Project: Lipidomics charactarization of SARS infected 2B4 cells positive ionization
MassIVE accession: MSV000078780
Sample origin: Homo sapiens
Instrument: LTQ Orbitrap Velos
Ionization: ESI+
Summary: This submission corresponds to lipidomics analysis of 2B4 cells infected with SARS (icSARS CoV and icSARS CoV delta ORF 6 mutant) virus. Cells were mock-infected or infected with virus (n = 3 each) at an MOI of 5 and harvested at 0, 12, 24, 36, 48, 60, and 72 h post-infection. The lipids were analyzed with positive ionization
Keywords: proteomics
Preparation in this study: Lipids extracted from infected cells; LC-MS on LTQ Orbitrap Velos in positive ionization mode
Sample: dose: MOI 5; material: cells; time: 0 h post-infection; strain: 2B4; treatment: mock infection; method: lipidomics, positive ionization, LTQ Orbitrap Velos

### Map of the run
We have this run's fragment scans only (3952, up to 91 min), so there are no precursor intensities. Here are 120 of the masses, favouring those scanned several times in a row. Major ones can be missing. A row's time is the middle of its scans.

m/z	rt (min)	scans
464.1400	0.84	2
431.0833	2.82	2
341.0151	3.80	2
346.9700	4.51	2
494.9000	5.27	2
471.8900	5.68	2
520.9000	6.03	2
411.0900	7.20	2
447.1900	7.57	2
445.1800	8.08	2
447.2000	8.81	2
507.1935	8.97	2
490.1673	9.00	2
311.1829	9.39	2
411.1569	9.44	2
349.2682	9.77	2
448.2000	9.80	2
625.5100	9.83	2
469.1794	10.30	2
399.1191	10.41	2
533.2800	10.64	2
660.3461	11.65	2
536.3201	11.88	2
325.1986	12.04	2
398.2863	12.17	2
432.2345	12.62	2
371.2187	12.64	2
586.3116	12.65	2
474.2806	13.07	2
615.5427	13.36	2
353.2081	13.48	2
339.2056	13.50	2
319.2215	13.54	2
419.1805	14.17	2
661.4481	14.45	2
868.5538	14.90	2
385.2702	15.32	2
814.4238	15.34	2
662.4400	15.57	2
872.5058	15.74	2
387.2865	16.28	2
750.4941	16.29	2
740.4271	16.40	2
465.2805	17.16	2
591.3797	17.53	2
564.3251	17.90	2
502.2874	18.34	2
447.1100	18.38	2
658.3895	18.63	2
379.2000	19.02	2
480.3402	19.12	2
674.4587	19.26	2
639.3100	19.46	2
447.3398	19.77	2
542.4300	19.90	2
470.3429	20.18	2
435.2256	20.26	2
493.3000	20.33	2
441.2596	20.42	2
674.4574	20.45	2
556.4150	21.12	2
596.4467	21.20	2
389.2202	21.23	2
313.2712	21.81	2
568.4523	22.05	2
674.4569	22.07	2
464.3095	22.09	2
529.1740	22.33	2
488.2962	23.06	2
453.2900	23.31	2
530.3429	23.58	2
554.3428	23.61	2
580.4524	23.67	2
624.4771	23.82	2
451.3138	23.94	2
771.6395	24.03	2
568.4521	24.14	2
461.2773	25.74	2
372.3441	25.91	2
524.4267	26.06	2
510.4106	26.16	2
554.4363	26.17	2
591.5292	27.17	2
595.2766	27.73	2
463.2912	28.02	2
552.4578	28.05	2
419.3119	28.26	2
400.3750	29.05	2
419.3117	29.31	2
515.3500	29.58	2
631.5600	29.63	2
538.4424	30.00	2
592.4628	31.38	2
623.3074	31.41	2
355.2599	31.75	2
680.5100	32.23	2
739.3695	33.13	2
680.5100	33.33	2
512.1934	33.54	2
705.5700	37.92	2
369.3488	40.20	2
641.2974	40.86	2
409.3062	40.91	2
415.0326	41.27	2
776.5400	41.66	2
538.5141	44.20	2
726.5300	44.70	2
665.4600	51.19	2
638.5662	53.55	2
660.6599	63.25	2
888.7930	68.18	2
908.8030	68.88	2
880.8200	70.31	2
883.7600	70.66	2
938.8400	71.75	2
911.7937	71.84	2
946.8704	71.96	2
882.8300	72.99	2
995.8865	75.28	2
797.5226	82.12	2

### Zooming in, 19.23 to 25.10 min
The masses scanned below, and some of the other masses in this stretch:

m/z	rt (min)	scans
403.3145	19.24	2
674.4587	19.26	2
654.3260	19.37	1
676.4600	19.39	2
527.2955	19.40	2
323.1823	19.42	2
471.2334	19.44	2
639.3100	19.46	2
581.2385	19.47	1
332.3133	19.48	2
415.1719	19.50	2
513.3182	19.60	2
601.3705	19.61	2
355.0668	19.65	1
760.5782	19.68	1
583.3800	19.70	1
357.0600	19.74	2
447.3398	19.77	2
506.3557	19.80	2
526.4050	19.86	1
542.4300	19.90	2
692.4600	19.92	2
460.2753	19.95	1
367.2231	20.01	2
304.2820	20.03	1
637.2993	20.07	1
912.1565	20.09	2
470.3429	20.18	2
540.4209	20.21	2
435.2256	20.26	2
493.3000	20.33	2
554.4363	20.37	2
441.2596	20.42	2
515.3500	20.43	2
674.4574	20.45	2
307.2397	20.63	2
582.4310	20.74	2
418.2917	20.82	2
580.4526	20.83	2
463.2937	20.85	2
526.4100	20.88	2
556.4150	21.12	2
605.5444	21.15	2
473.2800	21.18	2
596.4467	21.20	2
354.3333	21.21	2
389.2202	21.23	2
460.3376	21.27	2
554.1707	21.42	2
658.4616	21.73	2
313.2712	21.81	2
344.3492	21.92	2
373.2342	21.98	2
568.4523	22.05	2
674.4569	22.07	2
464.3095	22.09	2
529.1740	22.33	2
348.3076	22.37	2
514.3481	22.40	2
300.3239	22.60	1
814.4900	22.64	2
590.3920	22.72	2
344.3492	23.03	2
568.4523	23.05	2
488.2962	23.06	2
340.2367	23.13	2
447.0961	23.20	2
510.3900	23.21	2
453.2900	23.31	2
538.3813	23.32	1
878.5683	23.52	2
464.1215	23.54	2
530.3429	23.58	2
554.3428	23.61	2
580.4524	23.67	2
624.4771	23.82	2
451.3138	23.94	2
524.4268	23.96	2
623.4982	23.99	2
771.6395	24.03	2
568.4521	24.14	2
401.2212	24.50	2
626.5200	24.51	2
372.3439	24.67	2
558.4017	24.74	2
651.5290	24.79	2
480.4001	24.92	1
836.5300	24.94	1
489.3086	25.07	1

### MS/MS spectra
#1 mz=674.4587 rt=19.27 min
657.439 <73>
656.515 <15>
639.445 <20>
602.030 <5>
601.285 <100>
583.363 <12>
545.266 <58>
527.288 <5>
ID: Ion formula probably C39H64NO8+. A better scan would help confirm this. Some main peaks are unassigned, so the spectrum may be mixed.

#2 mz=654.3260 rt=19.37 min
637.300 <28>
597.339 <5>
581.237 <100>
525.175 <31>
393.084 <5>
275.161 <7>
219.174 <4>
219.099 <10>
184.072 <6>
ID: Ion formula probably C33H54NO8P2+.
Candidates for C33H50O8P2 [M+NH4]+, with the chance of each:
CC(C)(C)c1ccc(OP2(=O)OCC3(CO2)COP(=O)(Oc2ccc(C(C)(C)C)cc2C(C)(C)C)OC3)c(C(C)(C)C)c1: 0.33
other: 0.67
Fragment ions:
637.300 C33H51O8P2+
581.237 C29H43O8P2+
525.175 C25H35O8P2+
393.084 C15H23O8P2+
275.161 C17H23O3+
219.099 C13H15O3+
184.072 C5H15NO4P+

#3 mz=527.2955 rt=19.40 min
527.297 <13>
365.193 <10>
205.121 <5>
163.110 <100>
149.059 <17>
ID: C31H43O7+; most likely C31H42O7 as [M+H]+. No structure assigned.
Candidates, with the chance of each:
CC(C)(C)c1cc(CCC(=O)OCC2(COC(=O)CCc3ccc(O)c(C(C)(C)C)c3)COC2)ccc1O as [M+H]+ (in silico): 0.17
CC(C)(C)c1cc(CCC(=O)OCC(CO)(CO)COC(=O)CCc2ccc(O)c(C(C)(C)C)c2)ccc1O as [M+H-H2O]+: 0.10
other: 0.73
Fragment ions:
527.297 C31H43O7+ (precursor)
365.193 C20H29O6+
205.121 C13H17O2+
163.110 C11H15O+
149.059 C9H9O2+

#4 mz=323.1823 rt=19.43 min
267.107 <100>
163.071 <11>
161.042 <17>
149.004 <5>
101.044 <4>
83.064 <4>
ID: Ion formula probably C18H27O5+. A better scan would help confirm this. Some main peaks are unassigned, so the spectrum may be mixed.

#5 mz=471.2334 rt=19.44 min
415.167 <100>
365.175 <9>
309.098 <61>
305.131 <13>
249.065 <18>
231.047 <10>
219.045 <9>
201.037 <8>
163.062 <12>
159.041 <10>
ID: Ion formula C27H35O7+; adduct and structure open. A better scan would help confirm this.

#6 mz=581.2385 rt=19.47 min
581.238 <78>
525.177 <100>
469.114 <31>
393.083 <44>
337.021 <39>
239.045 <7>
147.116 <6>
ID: Losses from the precursor: C4H8 to 525.177. Low-mass fragments fit 147.116 C11H15+. Formula: undetermined. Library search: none.

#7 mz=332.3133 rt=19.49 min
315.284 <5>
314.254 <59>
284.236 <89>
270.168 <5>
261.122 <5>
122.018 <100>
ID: Ion formula probably C19H42NO3+. A better scan would help confirm this.

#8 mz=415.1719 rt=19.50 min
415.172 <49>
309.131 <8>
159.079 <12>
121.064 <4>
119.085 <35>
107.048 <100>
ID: Ion formula C23H27O7+; adduct and structure open. A better scan would help confirm this.
Fragment ions:
415.172 C23H27O7+ (precursor)
309.131 C16H21O6+
159.079 C11H11O+
121.064 C8H9O+
119.085 C9H11+
107.048 C7H7O+

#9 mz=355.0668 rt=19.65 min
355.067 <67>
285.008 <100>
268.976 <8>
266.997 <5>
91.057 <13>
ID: Reads as siloxane background ion.

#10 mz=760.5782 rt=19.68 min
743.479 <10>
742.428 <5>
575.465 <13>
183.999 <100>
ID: Ion formula probably C42H83NO8P+. Class: Glycerophospholipids.
Fragment ions:
183.999 C3H7NO6P+

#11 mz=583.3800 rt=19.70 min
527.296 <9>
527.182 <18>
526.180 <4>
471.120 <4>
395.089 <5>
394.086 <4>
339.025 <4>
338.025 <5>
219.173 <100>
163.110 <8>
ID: Formula candidates: C32H55O9+ 0.11. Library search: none.

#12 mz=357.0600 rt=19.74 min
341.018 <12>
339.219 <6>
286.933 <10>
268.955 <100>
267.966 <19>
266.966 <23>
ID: Reads as inorganic or metal-containing ion. A better scan would help confirm this.

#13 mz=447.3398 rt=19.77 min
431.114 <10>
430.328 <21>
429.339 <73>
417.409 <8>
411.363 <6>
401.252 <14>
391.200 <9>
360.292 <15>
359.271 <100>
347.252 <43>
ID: Ion formula probably C26H48NaO4+. A better scan would help confirm this.

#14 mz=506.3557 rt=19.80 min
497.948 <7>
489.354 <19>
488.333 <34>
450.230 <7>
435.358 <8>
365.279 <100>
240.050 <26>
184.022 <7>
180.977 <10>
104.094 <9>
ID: C26H53NO6P+; most likely C26H52NO6P as [M+H]+. No structure assigned. Class: Glycerophospholipids. A better scan would help confirm this.
Fragment ions:
435.358 C24H52O4P+
365.279 C19H42O4P+

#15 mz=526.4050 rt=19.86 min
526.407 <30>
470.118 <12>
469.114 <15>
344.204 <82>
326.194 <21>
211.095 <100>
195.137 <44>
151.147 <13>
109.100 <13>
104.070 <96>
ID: Formula candidates: C30H56NO6+ 0.65. If C30H56NO6+: fragment formulas: 344.204 C17H30NO6+, 326.194 C17H28NO5+, 211.095 C11H15O4+, 195.137 C12H19O2+, 151.147 C11H19+, 109.100 C8H13+. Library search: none.

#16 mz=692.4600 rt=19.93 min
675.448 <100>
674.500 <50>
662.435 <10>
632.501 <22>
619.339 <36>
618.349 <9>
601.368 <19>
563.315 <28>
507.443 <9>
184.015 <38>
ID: Ion formula probably C41H62N3O6+. A better scan would help confirm this. Some main peaks are unassigned, so the spectrum may be mixed.

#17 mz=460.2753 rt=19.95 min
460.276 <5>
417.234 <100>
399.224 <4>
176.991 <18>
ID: A weak lead: LPE O-16:1, C21H44NO6P, [M+Na]+.
Fragment ions:
460.276 C21H44NNaO6P+ (precursor)
417.234 C19H39NaO6P+
399.224 C19H37NaO5P+
176.991 C3H7NaO5P+

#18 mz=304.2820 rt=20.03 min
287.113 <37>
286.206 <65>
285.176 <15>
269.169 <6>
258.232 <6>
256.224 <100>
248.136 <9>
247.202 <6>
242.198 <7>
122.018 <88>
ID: Ion formula probably C17H38NO3+. A better scan would help confirm this.

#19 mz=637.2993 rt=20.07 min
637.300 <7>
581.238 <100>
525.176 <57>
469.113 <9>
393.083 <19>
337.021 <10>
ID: [M+H]+ of C33H50O8P2; best candidate, uncertain: CC(C)(C)c1ccc(OP2(=O)OCC3(CO2)COP(=O)(Oc2ccc(C(C)(C)C)cc2C(C)(C)C)OC3)c(C(C)(C)C)c1. A better scan would help confirm this.
Candidates for C33H50O8P2 [M+H]+, with the chance of each:
CC(C)(C)c1ccc(OP2(=O)OCC3(CO2)COP(=O)(Oc2ccc(C(C)(C)C)cc2C(C)(C)C)OC3)c(C(C)(C)C)c1: 0.60
other: 0.40
Fragment ions:
637.300 C33H51O8P2+ (precursor)
581.238 C29H43O8P2+
525.176 C25H35O8P2+
469.113 C21H27O8P2+
393.083 C15H23O8P2+
337.021 C11H15O8P2+

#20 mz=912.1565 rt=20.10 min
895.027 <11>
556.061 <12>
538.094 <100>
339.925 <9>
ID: [M+H]+ of C27H44N7O20P3S; best candidate, uncertain: 3-Hydroxy-3-methylglutaryl-CoA, CC(O)(CC(=O)O)CC(=O)SCCNC(=O)CCNC(=O)C(O)C(C)(C)COP(=O)(O)OP(=O)(O)OCC1OC(n2cnc3c(N)ncnc32)C(O)C1OP(=O)(O)O.
Candidates for C27H44N7O20P3S [M+H]+, with the chance of each:
3-Hydroxy-3-methylglutaryl-CoA, CC(O)(CC(=O)O)CC(=O)SCCNC(=O)CCNC(=O)C(O)C(C)(C)COP(=O)(O)OP(=O)(O)OCC1OC(n2cnc3c(N)ncnc32)C(O)C1OP(=O)(O)O: 0.56
3-Hydroxyadipyl-CoA, CC(C)(COP(=O)(O)OP(=O)(O)OCC1OC(n2cnc3c(N)ncnc32)C(O)C1OP(=O)(O)O)C(O)C(=O)NCCC(=O)NCCSC(=O)CC(O)CCC(=O)O: 0.07
other: 0.37

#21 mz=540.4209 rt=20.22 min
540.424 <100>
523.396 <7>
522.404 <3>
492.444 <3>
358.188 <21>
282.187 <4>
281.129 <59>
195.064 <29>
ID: Ion formula probably C31H58NO6+. A better scan would help confirm this.

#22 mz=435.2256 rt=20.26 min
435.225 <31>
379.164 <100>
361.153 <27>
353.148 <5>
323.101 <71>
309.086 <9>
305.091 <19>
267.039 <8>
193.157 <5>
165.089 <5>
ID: Losses from the precursor: C4H8 to 379.164. Formula candidates: C24H36O5P+ 0.56; C26H31N2O4+ 0.28. The first would be C24H35O5P as [M+H]+. If C24H36O5P+: fragment formulas: 379.164 C20H28O5P+, 361.153 C20H26O4P+, 353.148 C18H26O5P+, 323.101 C16H20O5P+, 309.086 C15H18O5P+, 305.091 C16H18O4P+, 267.039 C12H12O5P+, 193.157 C13H21O+, 165.089 C10H13O2+. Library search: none.

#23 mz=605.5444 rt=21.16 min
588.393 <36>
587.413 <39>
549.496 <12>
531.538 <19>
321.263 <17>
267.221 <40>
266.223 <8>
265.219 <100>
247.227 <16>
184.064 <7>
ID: Ion formula C39H73O4+; adduct and structure open. A better scan would help confirm this.

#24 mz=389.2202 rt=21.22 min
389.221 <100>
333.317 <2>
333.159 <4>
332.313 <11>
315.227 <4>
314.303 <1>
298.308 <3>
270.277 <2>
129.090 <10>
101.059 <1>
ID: Losses from the precursor: C4H8 to 333.159. Low-mass fragments fit 101.059 C5H9O2+. Formula: undetermined. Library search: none.

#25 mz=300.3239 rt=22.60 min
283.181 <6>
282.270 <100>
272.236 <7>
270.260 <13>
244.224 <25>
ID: Ion formula probably C19H42NO+. This spectrum alone may not be enough to confirm it. Some main peaks are unassigned, so the spectrum may be mixed.

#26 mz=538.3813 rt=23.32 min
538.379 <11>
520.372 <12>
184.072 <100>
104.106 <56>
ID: Level 3: LPC 19:0 | C27H56NO7P | [M+H]+. Branching and the place of the chain on the backbone are not determined.
Fragment ions:
538.379 C27H57NO7P+ (precursor)
520.372 C27H55NO6P+
184.072 C5H15NO4P+
104.106 C5H14NO+

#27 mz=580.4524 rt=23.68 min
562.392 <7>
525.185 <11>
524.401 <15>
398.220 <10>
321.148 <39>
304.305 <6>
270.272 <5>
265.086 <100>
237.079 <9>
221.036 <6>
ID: Ion formula probably C34H62NO6+.

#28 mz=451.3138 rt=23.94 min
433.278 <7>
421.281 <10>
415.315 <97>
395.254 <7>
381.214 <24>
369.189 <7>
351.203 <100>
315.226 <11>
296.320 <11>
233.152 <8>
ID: Formula candidates: C25H43N2O5+ 0.16. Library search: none.

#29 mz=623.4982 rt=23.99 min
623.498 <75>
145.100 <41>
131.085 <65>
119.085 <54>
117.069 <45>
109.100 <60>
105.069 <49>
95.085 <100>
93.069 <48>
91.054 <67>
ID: Ion formula C41H67O4+; adduct and structure open. Class: Glycerolipids.
Fragment ions:
623.498 C41H67O4+ (precursor)
145.100 C11H13+
131.085 C10H11+
119.085 C9H11+
117.069 C9H9+
109.100 C8H13+
105.069 C8H9+
95.085 C7H11+
93.069 C7H9+
91.054 C7H7+

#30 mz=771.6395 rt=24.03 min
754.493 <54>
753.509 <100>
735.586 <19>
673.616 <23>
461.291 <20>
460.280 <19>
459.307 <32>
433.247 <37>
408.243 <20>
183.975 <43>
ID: Ion formula probably C44H87N2O8+.

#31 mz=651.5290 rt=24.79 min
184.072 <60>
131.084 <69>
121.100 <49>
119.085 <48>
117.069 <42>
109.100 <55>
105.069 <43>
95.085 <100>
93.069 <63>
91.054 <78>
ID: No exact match. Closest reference: DG 36:6 ([M+H-H2O]+ 595.4721), shifted by +56.0626 (+C4H8). (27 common, 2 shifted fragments) Ion formula C43H71O4+. The formula is firmer than the structure.
Fragment ions:
131.084 C10H11+
121.100 C9H13+
119.085 C9H11+
117.069 C9H9+
109.100 C8H13+
105.069 C8H9+
95.085 C7H11+
93.069 C7H9+
91.054 C7H7+

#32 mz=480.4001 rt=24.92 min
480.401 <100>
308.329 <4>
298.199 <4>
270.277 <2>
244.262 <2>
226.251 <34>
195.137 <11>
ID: Ion formula probably C29H54NO4+.
Fragment ions:
480.401 C29H54NO4+ (precursor)
308.329 C21H42N+
298.199 C16H28NO4+
270.277 C17H36NO+
244.262 C15H34NO+
226.251 C15H32N+
195.137 C12H19O2+

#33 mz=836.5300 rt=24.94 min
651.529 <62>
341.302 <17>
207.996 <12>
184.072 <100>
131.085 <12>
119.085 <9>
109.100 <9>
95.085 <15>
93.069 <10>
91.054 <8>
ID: Lipid PS 40:6 (C46H78NO10P, [M+H]+); chains and positions are not fixed.
Fragment ions:
341.302 C21H41O3+
184.072 C5H15NO4P+
131.085 C10H11+
119.085 C9H11+
109.100 C8H13+
95.085 C7H11+
93.069 C7H9+
91.054 C7H7+

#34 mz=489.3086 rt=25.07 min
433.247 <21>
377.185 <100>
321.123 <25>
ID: C29H46O4P+; most likely C29H45O4P as [M+H]+. No structure assigned.
Candidates for C29H45O4P [M+H]+, with the chance of each:
bis(2,4-ditert-butylphenyl) methyl phosphate, COP(=O)(Oc1ccc(C(C)(C)C)cc1C(C)(C)C)Oc1ccc(C(C)(C)C)cc1C(C)(C)C: 0.24
other: 0.76
Fragment ions:
433.247 C25H38O4P+
377.185 C21H30O4P+
321.123 C17H22O4P+

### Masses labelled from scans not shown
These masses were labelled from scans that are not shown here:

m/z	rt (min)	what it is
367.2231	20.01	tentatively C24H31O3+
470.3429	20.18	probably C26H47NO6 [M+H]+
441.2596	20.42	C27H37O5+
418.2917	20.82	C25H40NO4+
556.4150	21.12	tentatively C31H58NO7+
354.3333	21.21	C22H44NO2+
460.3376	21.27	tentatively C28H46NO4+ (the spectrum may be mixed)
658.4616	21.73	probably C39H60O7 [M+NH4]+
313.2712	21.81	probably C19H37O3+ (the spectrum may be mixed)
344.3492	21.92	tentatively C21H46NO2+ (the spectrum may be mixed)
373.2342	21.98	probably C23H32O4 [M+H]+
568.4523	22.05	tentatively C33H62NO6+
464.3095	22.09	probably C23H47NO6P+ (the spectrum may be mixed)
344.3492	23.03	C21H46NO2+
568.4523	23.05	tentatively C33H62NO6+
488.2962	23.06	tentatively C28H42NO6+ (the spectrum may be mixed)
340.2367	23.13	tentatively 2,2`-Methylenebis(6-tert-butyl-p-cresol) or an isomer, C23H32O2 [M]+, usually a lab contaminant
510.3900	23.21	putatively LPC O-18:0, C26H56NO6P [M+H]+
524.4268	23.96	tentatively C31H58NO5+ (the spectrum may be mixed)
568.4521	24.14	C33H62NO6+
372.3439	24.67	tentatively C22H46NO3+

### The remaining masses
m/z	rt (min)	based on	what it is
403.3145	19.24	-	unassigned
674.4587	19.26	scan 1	tentatively C39H64NO8+ (the spectrum may be mixed)
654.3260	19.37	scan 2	tentatively C33H54NO8P2+
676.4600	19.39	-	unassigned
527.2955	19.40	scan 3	probably C31H42O7 [M+H]+
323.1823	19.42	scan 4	tentatively C18H27O5+ (the spectrum may be mixed)
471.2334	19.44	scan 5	probably C27H35O7+
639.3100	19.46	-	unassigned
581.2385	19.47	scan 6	unassigned
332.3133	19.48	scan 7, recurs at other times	tentatively C19H42NO3+ (perhaps background, or a peak's tail)
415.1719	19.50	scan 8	probably C23H27O7+
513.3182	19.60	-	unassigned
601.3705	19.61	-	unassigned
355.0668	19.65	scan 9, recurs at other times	probably a siloxane background ion (perhaps background, or a peak's tail)
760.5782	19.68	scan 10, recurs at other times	tentatively C42H83NO8P+ (perhaps background, or a peak's tail)
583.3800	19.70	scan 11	unassigned
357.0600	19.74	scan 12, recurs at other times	probably an inorganic or metal-containing ion (perhaps background, or a peak's tail)
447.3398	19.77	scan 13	tentatively C26H48NaO4+
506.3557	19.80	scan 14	probably C26H52NO6P [M+H]+
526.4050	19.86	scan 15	unassigned
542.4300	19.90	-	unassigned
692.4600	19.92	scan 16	tentatively C41H62N3O6+ (the spectrum may be mixed)
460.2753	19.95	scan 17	tentatively LPE O-16:1, C21H44NO6P [M+Na]+
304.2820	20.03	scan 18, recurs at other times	tentatively C17H38NO3+ (perhaps background, or a peak's tail)
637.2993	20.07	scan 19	tentatively CC(C)(C)c1ccc(OP2(=O)OCC3(CO2)COP(=O)(Oc2ccc(C(C)(C)C)cc2C(C)(C)C)OC3)c(C(C)(C)C)c1, C33H50O8P2 [M+H]+, usually a lab contaminant
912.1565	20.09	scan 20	tentatively 3-Hydroxy-3-methylglutaryl-CoA, C27H44N7O20P3S [M+H]+
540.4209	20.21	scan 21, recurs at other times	tentatively C31H58NO6+ (perhaps background, or a peak's tail)
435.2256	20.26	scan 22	unassigned
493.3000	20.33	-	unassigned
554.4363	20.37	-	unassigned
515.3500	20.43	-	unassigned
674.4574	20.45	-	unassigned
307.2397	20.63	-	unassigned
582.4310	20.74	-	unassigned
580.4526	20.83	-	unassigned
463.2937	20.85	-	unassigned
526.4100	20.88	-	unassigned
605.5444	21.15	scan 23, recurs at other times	probably C39H73O4+ (perhaps background, or a peak's tail)
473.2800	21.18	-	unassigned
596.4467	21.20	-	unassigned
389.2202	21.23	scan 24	unassigned
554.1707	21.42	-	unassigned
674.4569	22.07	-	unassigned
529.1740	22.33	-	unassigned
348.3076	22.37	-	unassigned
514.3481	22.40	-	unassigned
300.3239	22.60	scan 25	tentatively C19H42NO+ (the spectrum may be mixed)
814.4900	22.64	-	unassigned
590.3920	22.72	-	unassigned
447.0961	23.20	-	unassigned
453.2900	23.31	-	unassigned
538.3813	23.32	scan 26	LPC 19:0, C27H56NO7P [M+H]+
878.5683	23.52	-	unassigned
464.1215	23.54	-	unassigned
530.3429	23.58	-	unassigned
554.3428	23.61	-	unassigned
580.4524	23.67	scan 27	tentatively C34H62NO6+
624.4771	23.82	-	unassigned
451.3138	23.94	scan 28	unassigned
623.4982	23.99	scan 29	C41H67O4+
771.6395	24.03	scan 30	tentatively C44H87N2O8+
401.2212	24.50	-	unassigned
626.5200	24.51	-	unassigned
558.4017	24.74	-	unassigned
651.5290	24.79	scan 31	C43H71O4+
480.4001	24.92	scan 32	tentatively C29H54NO4+
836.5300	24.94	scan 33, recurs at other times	PS 40:6, C46H78NO10P [M+H]+ (perhaps background, or a peak's tail)
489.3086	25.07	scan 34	probably C29H45O4P [M+H]+